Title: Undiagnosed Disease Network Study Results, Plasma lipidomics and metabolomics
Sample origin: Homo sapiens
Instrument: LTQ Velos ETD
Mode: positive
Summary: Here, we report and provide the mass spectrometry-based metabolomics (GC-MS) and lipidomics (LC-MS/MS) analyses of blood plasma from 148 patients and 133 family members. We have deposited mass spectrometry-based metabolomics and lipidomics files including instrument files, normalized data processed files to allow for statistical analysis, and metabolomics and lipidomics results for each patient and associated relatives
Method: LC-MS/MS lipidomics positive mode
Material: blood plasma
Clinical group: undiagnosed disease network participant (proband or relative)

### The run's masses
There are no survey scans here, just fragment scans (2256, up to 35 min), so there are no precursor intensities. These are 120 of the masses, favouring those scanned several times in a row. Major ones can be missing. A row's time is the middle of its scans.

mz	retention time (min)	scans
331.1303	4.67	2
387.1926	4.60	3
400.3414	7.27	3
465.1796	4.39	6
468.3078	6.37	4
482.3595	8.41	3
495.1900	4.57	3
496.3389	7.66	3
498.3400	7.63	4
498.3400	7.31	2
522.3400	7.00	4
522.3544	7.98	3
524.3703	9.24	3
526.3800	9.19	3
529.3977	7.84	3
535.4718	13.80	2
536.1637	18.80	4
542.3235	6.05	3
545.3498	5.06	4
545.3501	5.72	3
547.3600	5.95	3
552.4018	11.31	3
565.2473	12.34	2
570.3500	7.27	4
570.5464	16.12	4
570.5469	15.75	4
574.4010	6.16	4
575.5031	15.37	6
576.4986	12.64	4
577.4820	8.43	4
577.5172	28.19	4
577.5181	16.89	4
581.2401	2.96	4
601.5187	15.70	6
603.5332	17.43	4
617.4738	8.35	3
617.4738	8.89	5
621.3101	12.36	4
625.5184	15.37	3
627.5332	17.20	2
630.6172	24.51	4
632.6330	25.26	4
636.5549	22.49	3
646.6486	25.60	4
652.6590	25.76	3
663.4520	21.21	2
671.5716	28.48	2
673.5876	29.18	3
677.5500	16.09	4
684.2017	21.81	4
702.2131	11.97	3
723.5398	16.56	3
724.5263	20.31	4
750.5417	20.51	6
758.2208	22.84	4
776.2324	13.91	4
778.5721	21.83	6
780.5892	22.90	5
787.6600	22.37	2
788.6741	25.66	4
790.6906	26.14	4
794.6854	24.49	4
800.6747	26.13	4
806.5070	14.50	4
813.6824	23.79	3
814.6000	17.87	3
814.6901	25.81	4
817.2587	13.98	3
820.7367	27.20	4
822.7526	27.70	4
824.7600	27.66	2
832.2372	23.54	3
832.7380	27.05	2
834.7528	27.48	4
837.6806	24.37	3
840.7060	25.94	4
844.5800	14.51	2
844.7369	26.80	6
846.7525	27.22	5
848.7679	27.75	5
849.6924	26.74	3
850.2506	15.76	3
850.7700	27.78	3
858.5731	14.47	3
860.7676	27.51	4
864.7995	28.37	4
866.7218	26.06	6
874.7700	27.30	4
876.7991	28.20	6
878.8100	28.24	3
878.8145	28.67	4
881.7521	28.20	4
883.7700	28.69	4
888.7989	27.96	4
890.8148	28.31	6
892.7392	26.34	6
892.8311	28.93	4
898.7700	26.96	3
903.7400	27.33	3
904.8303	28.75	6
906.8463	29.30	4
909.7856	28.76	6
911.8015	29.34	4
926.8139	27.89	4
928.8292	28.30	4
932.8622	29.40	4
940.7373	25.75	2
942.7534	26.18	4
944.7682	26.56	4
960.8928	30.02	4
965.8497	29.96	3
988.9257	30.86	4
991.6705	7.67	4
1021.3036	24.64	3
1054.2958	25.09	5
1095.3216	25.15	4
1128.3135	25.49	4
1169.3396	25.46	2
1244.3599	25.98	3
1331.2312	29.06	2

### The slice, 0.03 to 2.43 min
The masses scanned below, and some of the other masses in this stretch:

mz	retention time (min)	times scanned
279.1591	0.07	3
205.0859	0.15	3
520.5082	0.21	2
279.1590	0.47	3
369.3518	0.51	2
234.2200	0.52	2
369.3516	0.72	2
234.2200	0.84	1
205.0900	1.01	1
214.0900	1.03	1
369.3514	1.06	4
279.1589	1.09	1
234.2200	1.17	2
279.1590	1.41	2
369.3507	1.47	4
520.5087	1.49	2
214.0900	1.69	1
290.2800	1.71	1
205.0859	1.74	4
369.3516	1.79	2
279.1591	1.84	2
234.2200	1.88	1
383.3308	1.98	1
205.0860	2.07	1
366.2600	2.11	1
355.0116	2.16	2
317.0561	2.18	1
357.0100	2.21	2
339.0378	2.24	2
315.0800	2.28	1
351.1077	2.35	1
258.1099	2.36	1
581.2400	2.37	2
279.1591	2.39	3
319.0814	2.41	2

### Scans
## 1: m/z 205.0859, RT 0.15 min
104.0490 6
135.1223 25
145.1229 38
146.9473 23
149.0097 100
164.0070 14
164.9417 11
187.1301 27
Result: Reads as inorganic or metal-containing ion. This scan alone may not settle the call.

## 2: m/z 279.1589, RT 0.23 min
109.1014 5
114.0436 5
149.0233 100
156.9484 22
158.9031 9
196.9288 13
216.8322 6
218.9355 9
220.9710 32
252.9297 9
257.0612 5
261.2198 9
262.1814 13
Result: Ion C16H23O4+, likely [M+H]+ of C16H22O4; structure open. Likely class: Benzene and substituted derivatives. This scan alone may not settle the call.
Assigned peaks:
- m/z 149.0233 C8H5O3+ (C8H18O lost)
- m/z 109.1014 C8H13+ (C8H10O4 lost)

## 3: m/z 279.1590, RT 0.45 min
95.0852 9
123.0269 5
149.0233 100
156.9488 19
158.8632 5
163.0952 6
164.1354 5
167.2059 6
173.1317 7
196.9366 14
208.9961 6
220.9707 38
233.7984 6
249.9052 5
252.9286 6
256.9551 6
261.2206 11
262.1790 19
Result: Composition C16H23O4+; not identified further. This scan alone may not settle the call.

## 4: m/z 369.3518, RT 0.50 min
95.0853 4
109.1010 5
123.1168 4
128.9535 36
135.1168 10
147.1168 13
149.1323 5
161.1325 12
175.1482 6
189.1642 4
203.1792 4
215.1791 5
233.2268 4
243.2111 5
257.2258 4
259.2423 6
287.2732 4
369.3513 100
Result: [M+H-H2O]+ of C27H46O; best candidate, uncertain: Cholesterol, CC(C)CCCC(C)C1CCC2C3CC=C4CC(O)CCC4(C)C3CCC12C. Likely class: Steroids and steroid derivatives.
Possible structures for C27H46O [M+H-H2O]+ (probability):
- 59% Cholesterol, CC(C)CCCC(C)C1CCC2C3CC=C4CC(O)CCC4(C)C3CCC12C
- 41% none of these
Assigned peaks:
- m/z 369.3513 C27H45+ precursor
- m/z 287.2732 C21H35+ (C6H10 lost)
- m/z 259.2423 C19H31+ (C8H14 lost)
- m/z 257.2258 C19H29+ (C8H16 lost)
- m/z 243.2111 C18H27+ (C9H18 lost)
- m/z 233.2268 C17H29+ (C10H16 lost)
- m/z 215.1791 C16H23+ (C11H22 lost)
- m/z 203.1792 C15H23+ (C12H22 lost)
- m/z 189.1642 C14H21+ (C13H24 lost)
- m/z 175.1482 C13H19+ (C14H26 lost)
- m/z 161.1325 C12H17+
- m/z 149.1323 C11H17+
- m/z 147.1168 C11H15+
- m/z 135.1168 C10H15+
- m/z 123.1168 C9H15+
- m/z 109.1010 C8H13+
- m/z 95.0853 C7H11+

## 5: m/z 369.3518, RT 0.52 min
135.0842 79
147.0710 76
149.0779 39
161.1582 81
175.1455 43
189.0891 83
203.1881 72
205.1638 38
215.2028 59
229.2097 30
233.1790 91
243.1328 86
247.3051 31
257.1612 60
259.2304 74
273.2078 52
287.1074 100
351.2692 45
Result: Composition C27H45+; not identified further. This scan alone may not settle the call. Much of the strong signal is not assigned to this ion.

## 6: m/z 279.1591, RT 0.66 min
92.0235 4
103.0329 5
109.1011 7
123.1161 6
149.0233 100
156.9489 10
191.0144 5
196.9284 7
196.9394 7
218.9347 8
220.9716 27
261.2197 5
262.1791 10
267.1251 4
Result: Ion C16H23O4+, likely [M+H]+ of C16H22O4; structure open. Likely class: Benzene and substituted derivatives.
Assigned peaks:
- m/z 149.0233 C8H5O3+ (C8H18O lost)
- m/z 123.1161 C9H15+ (C7H8O4 lost)
- m/z 109.1011 C8H13+ (C8H10O4 lost)

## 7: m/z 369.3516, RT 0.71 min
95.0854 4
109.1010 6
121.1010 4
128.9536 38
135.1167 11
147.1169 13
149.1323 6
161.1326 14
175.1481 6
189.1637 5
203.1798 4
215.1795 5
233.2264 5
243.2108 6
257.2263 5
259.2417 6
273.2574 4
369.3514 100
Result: [M+H-H2O]+ of C27H46O; best candidate, uncertain: Cholesterol, CC(C)CCCC(C)C1CCC2C3CC=C4CC(O)CCC4(C)C3CCC12C. Likely class: Steroids and steroid derivatives.
Possible structures for C27H46O [M+H-H2O]+ (probability):
- 59% Cholesterol, CC(C)CCCC(C)C1CCC2C3CC=C4CC(O)CCC4(C)C3CCC12C
- 41% none of these
Assigned peaks:
- m/z 369.3514 C27H45+ precursor
- m/z 273.2574 C20H33+ (C7H12 lost)
- m/z 259.2417 C19H31+ (C8H14 lost)
- m/z 257.2263 C19H29+ (C8H16 lost)
- m/z 243.2108 C18H27+ (C9H18 lost)
- m/z 233.2264 C17H29+ (C10H16 lost)
- m/z 215.1795 C16H23+ (C11H22 lost)
- m/z 203.1798 C15H23+ (C12H22 lost)
- m/z 189.1637 C14H21+ (C13H24 lost)
- m/z 175.1481 C13H19+ (C14H26 lost)
- m/z 161.1326 C12H17+
- m/z 149.1323 C11H17+
- m/z 147.1169 C11H15+
- m/z 135.1167 C10H15+
- m/z 121.1010 C9H13+
- m/z 109.1010 C8H13+
- m/z 95.0854 C7H11+

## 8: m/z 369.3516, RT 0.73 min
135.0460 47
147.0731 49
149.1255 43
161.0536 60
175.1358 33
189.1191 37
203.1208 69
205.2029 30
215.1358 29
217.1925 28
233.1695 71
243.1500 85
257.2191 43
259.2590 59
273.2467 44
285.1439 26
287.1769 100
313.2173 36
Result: Composition C27H45+; not identified further. This scan alone may not settle the call. Much of the strong signal is not assigned to this ion.

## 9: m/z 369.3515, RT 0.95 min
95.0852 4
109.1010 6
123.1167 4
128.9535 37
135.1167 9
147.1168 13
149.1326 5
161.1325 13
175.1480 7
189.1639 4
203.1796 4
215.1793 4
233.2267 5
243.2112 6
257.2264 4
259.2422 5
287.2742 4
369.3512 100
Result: [M+H-H2O]+ of C27H46O; best candidate, uncertain: Cholesterol, CC(C)CCCC(C)C1CCC2C3CC=C4CC(O)CCC4(C)C3CCC12C. Likely class: Steroids and steroid derivatives.
Possible structures for C27H46O [M+H-H2O]+ (probability):
- 59% Cholesterol, CC(C)CCCC(C)C1CCC2C3CC=C4CC(O)CCC4(C)C3CCC12C
- 41% none of these
Assigned peaks:
- m/z 369.3512 C27H45+ precursor
- m/z 287.2742 C21H35+ (C6H10 lost)
- m/z 259.2422 C19H31+ (C8H14 lost)
- m/z 257.2264 C19H29+ (C8H16 lost)
- m/z 243.2112 C18H27+ (C9H18 lost)
- m/z 233.2267 C17H29+ (C10H16 lost)
- m/z 215.1793 C16H23+ (C11H22 lost)
- m/z 203.1796 C15H23+ (C12H22 lost)
- m/z 189.1639 C14H21+ (C13H24 lost)
- m/z 175.1480 C13H19+ (C14H26 lost)
- m/z 161.1325 C12H17+
- m/z 149.1326 C11H17+
- m/z 147.1168 C11H15+
- m/z 135.1167 C10H15+
- m/z 123.1167 C9H15+
- m/z 109.1010 C8H13+
- m/z 95.0852 C7H11+

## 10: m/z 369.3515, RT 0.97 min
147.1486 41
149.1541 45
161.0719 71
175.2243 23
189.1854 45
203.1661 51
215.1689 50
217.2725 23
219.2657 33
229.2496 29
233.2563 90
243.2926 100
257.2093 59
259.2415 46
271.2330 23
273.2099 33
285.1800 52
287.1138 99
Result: Composition C27H45+; not identified further. This scan alone may not settle the call. Much of the strong signal is not assigned to this ion.

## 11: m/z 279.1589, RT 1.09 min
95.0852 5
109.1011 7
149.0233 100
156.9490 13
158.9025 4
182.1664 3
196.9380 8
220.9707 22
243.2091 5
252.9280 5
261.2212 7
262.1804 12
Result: Ion C16H23O4+, likely [M+H]+ of C16H22O4; structure open. Likely class: Benzene and substituted derivatives.
Assigned peaks:
- m/z 149.0233 C8H5O3+ (C8H18O lost)
- m/z 109.1011 C8H13+ (C8H10O4 lost)
- m/z 95.0852 C7H11+ (C9H12O4 lost)

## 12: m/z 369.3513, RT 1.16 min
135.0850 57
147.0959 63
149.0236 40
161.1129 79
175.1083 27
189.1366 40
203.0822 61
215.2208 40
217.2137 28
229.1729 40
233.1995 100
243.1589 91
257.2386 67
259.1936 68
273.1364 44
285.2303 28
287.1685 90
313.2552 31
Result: Composition C27H45+; not identified further. This scan alone may not settle the call. Much of the strong signal is not assigned to this ion.

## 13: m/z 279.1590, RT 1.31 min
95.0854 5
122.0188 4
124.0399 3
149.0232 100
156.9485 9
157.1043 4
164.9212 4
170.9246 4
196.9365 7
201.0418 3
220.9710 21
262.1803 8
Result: Ion C16H23O4+, likely [M+H]+ of C16H22O4; structure open. Likely class: Benzene and substituted derivatives.
Assigned peaks:
- m/z 149.0232 C8H5O3+ (C8H18O lost)
- m/z 95.0854 C7H11+ (C9H12O4 lost)

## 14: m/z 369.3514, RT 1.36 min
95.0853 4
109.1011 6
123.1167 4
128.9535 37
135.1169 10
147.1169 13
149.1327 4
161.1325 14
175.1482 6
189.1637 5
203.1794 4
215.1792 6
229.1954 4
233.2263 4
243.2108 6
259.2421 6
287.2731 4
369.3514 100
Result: [M+H-H2O]+ of C27H46O; best candidate, uncertain: Cholesterol, CC(C)CCCC(C)C1CCC2C3CC=C4CC(O)CCC4(C)C3CCC12C. Likely class: Steroids and steroid derivatives.
Possible structures for C27H46O [M+H-H2O]+ (probability):
- 59% Cholesterol, CC(C)CCCC(C)C1CCC2C3CC=C4CC(O)CCC4(C)C3CCC12C
- 41% none of these
Assigned peaks:
- m/z 369.3514 C27H45+ precursor
- m/z 287.2731 C21H35+ (C6H10 lost)
- m/z 259.2421 C19H31+ (C8H14 lost)
- m/z 243.2108 C18H27+ (C9H18 lost)
- m/z 233.2263 C17H29+ (C10H16 lost)
- m/z 229.1954 C17H25+ (C10H20 lost)
- m/z 215.1792 C16H23+ (C11H22 lost)
- m/z 203.1794 C15H23+ (C12H22 lost)
- m/z 189.1637 C14H21+ (C13H24 lost)
- m/z 175.1482 C13H19+ (C14H26 lost)
- m/z 161.1325 C12H17+
- m/z 149.1327 C11H17+
- m/z 147.1169 C11H15+
- m/z 135.1169 C10H15+
- m/z 123.1167 C9H15+
- m/z 109.1011 C8H13+
- m/z 95.0853 C7H11+

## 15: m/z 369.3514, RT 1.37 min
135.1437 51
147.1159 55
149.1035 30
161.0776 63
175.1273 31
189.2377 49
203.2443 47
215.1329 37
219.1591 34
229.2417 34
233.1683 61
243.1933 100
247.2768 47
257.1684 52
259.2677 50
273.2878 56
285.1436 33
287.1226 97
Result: Composition C27H45+; not identified further. This scan alone may not settle the call. Much of the strong signal is not assigned to this ion.

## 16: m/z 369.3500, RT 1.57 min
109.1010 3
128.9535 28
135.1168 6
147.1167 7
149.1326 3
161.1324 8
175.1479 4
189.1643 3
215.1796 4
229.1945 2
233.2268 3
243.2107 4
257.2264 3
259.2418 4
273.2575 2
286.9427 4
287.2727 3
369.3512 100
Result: [M+H-H2O]+ of C27H46O; best candidate, uncertain: Cholesterol, CC(C)CCCC(C)C1CCC2C3CC=C4CC(O)CCC4(C)C3CCC12C. Likely class: Steroids and steroid derivatives.
Possible structures for C27H46O [M+H-H2O]+ (probability):
- 59% Cholesterol, CC(C)CCCC(C)C1CCC2C3CC=C4CC(O)CCC4(C)C3CCC12C
- 41% none of these
Assigned peaks:
- m/z 369.3512 C27H45+ precursor
- m/z 287.2727 C21H35+ (C6H10 lost)
- m/z 273.2575 C20H33+ (C7H12 lost)
- m/z 259.2418 C19H31+ (C8H14 lost)
- m/z 257.2264 C19H29+ (C8H16 lost)
- m/z 243.2107 C18H27+ (C9H18 lost)
- m/z 233.2268 C17H29+ (C10H16 lost)
- m/z 229.1945 C17H25+ (C10H20 lost)
- m/z 215.1796 C16H23+ (C11H22 lost)
- m/z 189.1643 C14H21+ (C13H24 lost)
- m/z 175.1479 C13H19+ (C14H26 lost)
- m/z 161.1324 C12H17+
- m/z 149.1326 C11H17+
- m/z 147.1167 C11H15+
- m/z 135.1168 C10H15+
- m/z 109.1010 C8H13+

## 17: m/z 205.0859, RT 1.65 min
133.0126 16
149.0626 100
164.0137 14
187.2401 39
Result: Reads as inorganic or metal-containing ion. This scan alone may not settle the call.

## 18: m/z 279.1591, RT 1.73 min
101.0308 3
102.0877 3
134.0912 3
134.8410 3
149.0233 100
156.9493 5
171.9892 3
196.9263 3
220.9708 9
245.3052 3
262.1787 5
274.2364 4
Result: Ion C16H23O4+, likely [M+H]+ of C16H22O4; structure open. Likely class: Benzene and substituted derivatives.
Assigned peaks:
- m/z 149.0233 C8H5O3+ (C8H18O lost)

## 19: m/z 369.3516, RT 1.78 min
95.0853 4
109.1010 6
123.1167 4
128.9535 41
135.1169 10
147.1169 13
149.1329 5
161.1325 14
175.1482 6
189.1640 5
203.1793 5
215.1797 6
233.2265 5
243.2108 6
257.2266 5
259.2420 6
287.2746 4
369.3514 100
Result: [M+H-H2O]+ of C27H46O; best candidate, uncertain: Cholesterol, CC(C)CCCC(C)C1CCC2C3CC=C4CC(O)CCC4(C)C3CCC12C. Likely class: Steroids and steroid derivatives.
Possible structures for C27H46O [M+H-H2O]+ (probability):
- 59% Cholesterol, CC(C)CCCC(C)C1CCC2C3CC=C4CC(O)CCC4(C)C3CCC12C
- 41% none of these
Assigned peaks:
- m/z 369.3514 C27H45+ precursor
- m/z 259.2420 C19H31+ (C8H14 lost)
- m/z 257.2266 C19H29+ (C8H16 lost)
- m/z 243.2108 C18H27+ (C9H18 lost)
- m/z 233.2265 C17H29+ (C10H16 lost)
- m/z 215.1797 C16H23+ (C11H22 lost)
- m/z 203.1793 C15H23+ (C12H22 lost)
- m/z 189.1640 C14H21+ (C13H24 lost)
- m/z 175.1482 C13H19+ (C14H26 lost)
- m/z 161.1325 C12H17+
- m/z 149.1329 C11H17+
- m/z 147.1169 C11H15+
- m/z 135.1169 C10H15+
- m/z 123.1167 C9H15+
- m/z 109.1010 C8H13+
- m/z 95.0853 C7H11+

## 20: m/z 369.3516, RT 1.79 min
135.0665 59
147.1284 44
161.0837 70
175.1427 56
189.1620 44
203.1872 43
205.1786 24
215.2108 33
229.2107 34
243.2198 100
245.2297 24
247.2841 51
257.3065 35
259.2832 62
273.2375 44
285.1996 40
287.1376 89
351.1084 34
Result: Composition C27H45+; not identified further. This scan alone may not settle the call. Much of the strong signal is not assigned to this ion.

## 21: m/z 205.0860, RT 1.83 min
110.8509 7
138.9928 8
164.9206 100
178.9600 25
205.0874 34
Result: Reads as inorganic or metal-containing ion. This scan alone may not settle the call.

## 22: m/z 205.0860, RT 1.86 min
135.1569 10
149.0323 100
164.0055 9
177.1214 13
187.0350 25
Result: Ion formula probably C12H13O3+. This scan alone may not settle the call. Much of the strong signal is not assigned to this ion.

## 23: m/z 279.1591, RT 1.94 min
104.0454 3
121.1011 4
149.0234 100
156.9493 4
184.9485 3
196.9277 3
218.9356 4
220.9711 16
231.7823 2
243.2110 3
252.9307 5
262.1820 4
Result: Ion C16H23O4+, likely [M+H]+ of C16H22O4; structure open. Likely class: Benzene and substituted derivatives.
Assigned peaks:
- m/z 149.0234 C8H5O3+ (C8H18O lost)

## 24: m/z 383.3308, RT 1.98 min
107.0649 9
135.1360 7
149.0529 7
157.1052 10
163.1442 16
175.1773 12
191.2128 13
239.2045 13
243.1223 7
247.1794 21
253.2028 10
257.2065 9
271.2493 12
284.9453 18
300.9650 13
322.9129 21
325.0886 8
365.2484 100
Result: Ion formula probably C27H43O+. This scan alone may not settle the call.

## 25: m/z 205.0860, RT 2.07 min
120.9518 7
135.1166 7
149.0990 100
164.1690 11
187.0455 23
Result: Ion formula probably C12H13O3+. This scan alone may not settle the call. Much of the strong signal is not assigned to this ion.

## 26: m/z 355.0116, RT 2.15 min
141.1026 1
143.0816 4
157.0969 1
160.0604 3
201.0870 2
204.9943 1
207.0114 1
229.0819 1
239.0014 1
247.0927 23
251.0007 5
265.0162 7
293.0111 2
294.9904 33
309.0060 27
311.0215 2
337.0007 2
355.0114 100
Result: Losses from the precursor: CH2O2 to 309.0060, C2H4O2 to 294.9904. Small ions: 143.0816 C6H11N2O2+. No formula scored well. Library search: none.

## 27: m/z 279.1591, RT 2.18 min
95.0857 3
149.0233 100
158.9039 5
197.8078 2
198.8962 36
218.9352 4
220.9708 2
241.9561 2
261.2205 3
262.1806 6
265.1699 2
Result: Ion formula probably C16H23O4+. Likely class: Benzene and substituted derivatives.
Possible structures for C16H22O4 [M+H]+ (probability):
- 29% Dibutyl phthalate, CCCCOC(=O)c1ccccc1C(=O)OCCCC
- 71% none of these
Assigned peaks:
- m/z 149.0233 C8H5O3+ (C8H18O lost)

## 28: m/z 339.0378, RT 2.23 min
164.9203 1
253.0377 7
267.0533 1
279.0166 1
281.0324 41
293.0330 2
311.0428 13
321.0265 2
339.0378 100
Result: Reads as metal adduct ion.

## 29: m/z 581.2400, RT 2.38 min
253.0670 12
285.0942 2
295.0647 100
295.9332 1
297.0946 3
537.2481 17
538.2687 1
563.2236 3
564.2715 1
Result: Ion formula probably C33H33N4O6+. This scan alone may not settle the call.

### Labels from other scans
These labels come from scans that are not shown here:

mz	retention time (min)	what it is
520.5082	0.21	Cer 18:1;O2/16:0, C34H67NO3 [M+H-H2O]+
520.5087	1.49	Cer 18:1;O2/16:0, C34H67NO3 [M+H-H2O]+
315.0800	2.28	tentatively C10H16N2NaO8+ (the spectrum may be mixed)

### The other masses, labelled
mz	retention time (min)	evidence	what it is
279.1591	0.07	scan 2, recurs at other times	probably C16H22O4 [M+H]+ (perhaps background, or a peak's tail)
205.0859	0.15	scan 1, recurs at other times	probably an inorganic or metal-containing ion (perhaps background, or a peak's tail)
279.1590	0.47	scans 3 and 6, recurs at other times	probably C16H22O4 [M+H]+ (perhaps background, or a peak's tail)
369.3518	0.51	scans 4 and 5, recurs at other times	tentatively Cholesterol, C27H46O [M+H-H2O]+ (perhaps background, or a peak's tail)
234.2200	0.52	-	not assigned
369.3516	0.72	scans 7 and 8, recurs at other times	tentatively Cholesterol, C27H46O [M+H-H2O]+ (perhaps background, or a peak's tail)
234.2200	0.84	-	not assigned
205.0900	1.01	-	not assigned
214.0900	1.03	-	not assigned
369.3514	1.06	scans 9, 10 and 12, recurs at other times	tentatively Cholesterol, C27H46O [M+H-H2O]+ (perhaps background, or a peak's tail)
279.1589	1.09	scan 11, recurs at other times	probably C16H22O4 [M+H]+ (perhaps background, or a peak's tail)
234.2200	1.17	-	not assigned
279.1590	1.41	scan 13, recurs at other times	probably C16H22O4 [M+H]+ (perhaps background, or a peak's tail)
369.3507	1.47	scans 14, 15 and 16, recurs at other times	tentatively Cholesterol, C27H46O [M+H-H2O]+ (perhaps background, or a peak's tail)
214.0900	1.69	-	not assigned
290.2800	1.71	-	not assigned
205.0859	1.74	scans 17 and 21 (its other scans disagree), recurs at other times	probably an inorganic or metal-containing ion (perhaps background, or a peak's tail)
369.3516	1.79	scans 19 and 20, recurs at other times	tentatively Cholesterol, C27H46O [M+H-H2O]+ (perhaps background, or a peak's tail)
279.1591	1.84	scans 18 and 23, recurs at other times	probably C16H22O4 [M+H]+ (perhaps background, or a peak's tail)
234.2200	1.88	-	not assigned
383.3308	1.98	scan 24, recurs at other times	tentatively C27H43O+ (perhaps background, or a peak's tail)
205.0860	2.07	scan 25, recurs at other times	tentatively C12H13O3+ (the spectrum may be mixed) (perhaps background, or a peak's tail)
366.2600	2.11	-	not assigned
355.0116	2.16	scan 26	not assigned
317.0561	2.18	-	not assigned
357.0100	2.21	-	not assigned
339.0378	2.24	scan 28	probably a metal adduct ion
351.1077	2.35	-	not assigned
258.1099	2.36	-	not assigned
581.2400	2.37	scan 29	tentatively C33H33N4O6+
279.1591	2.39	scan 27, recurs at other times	tentatively C16H23O4+ (perhaps background, or a peak's tail)
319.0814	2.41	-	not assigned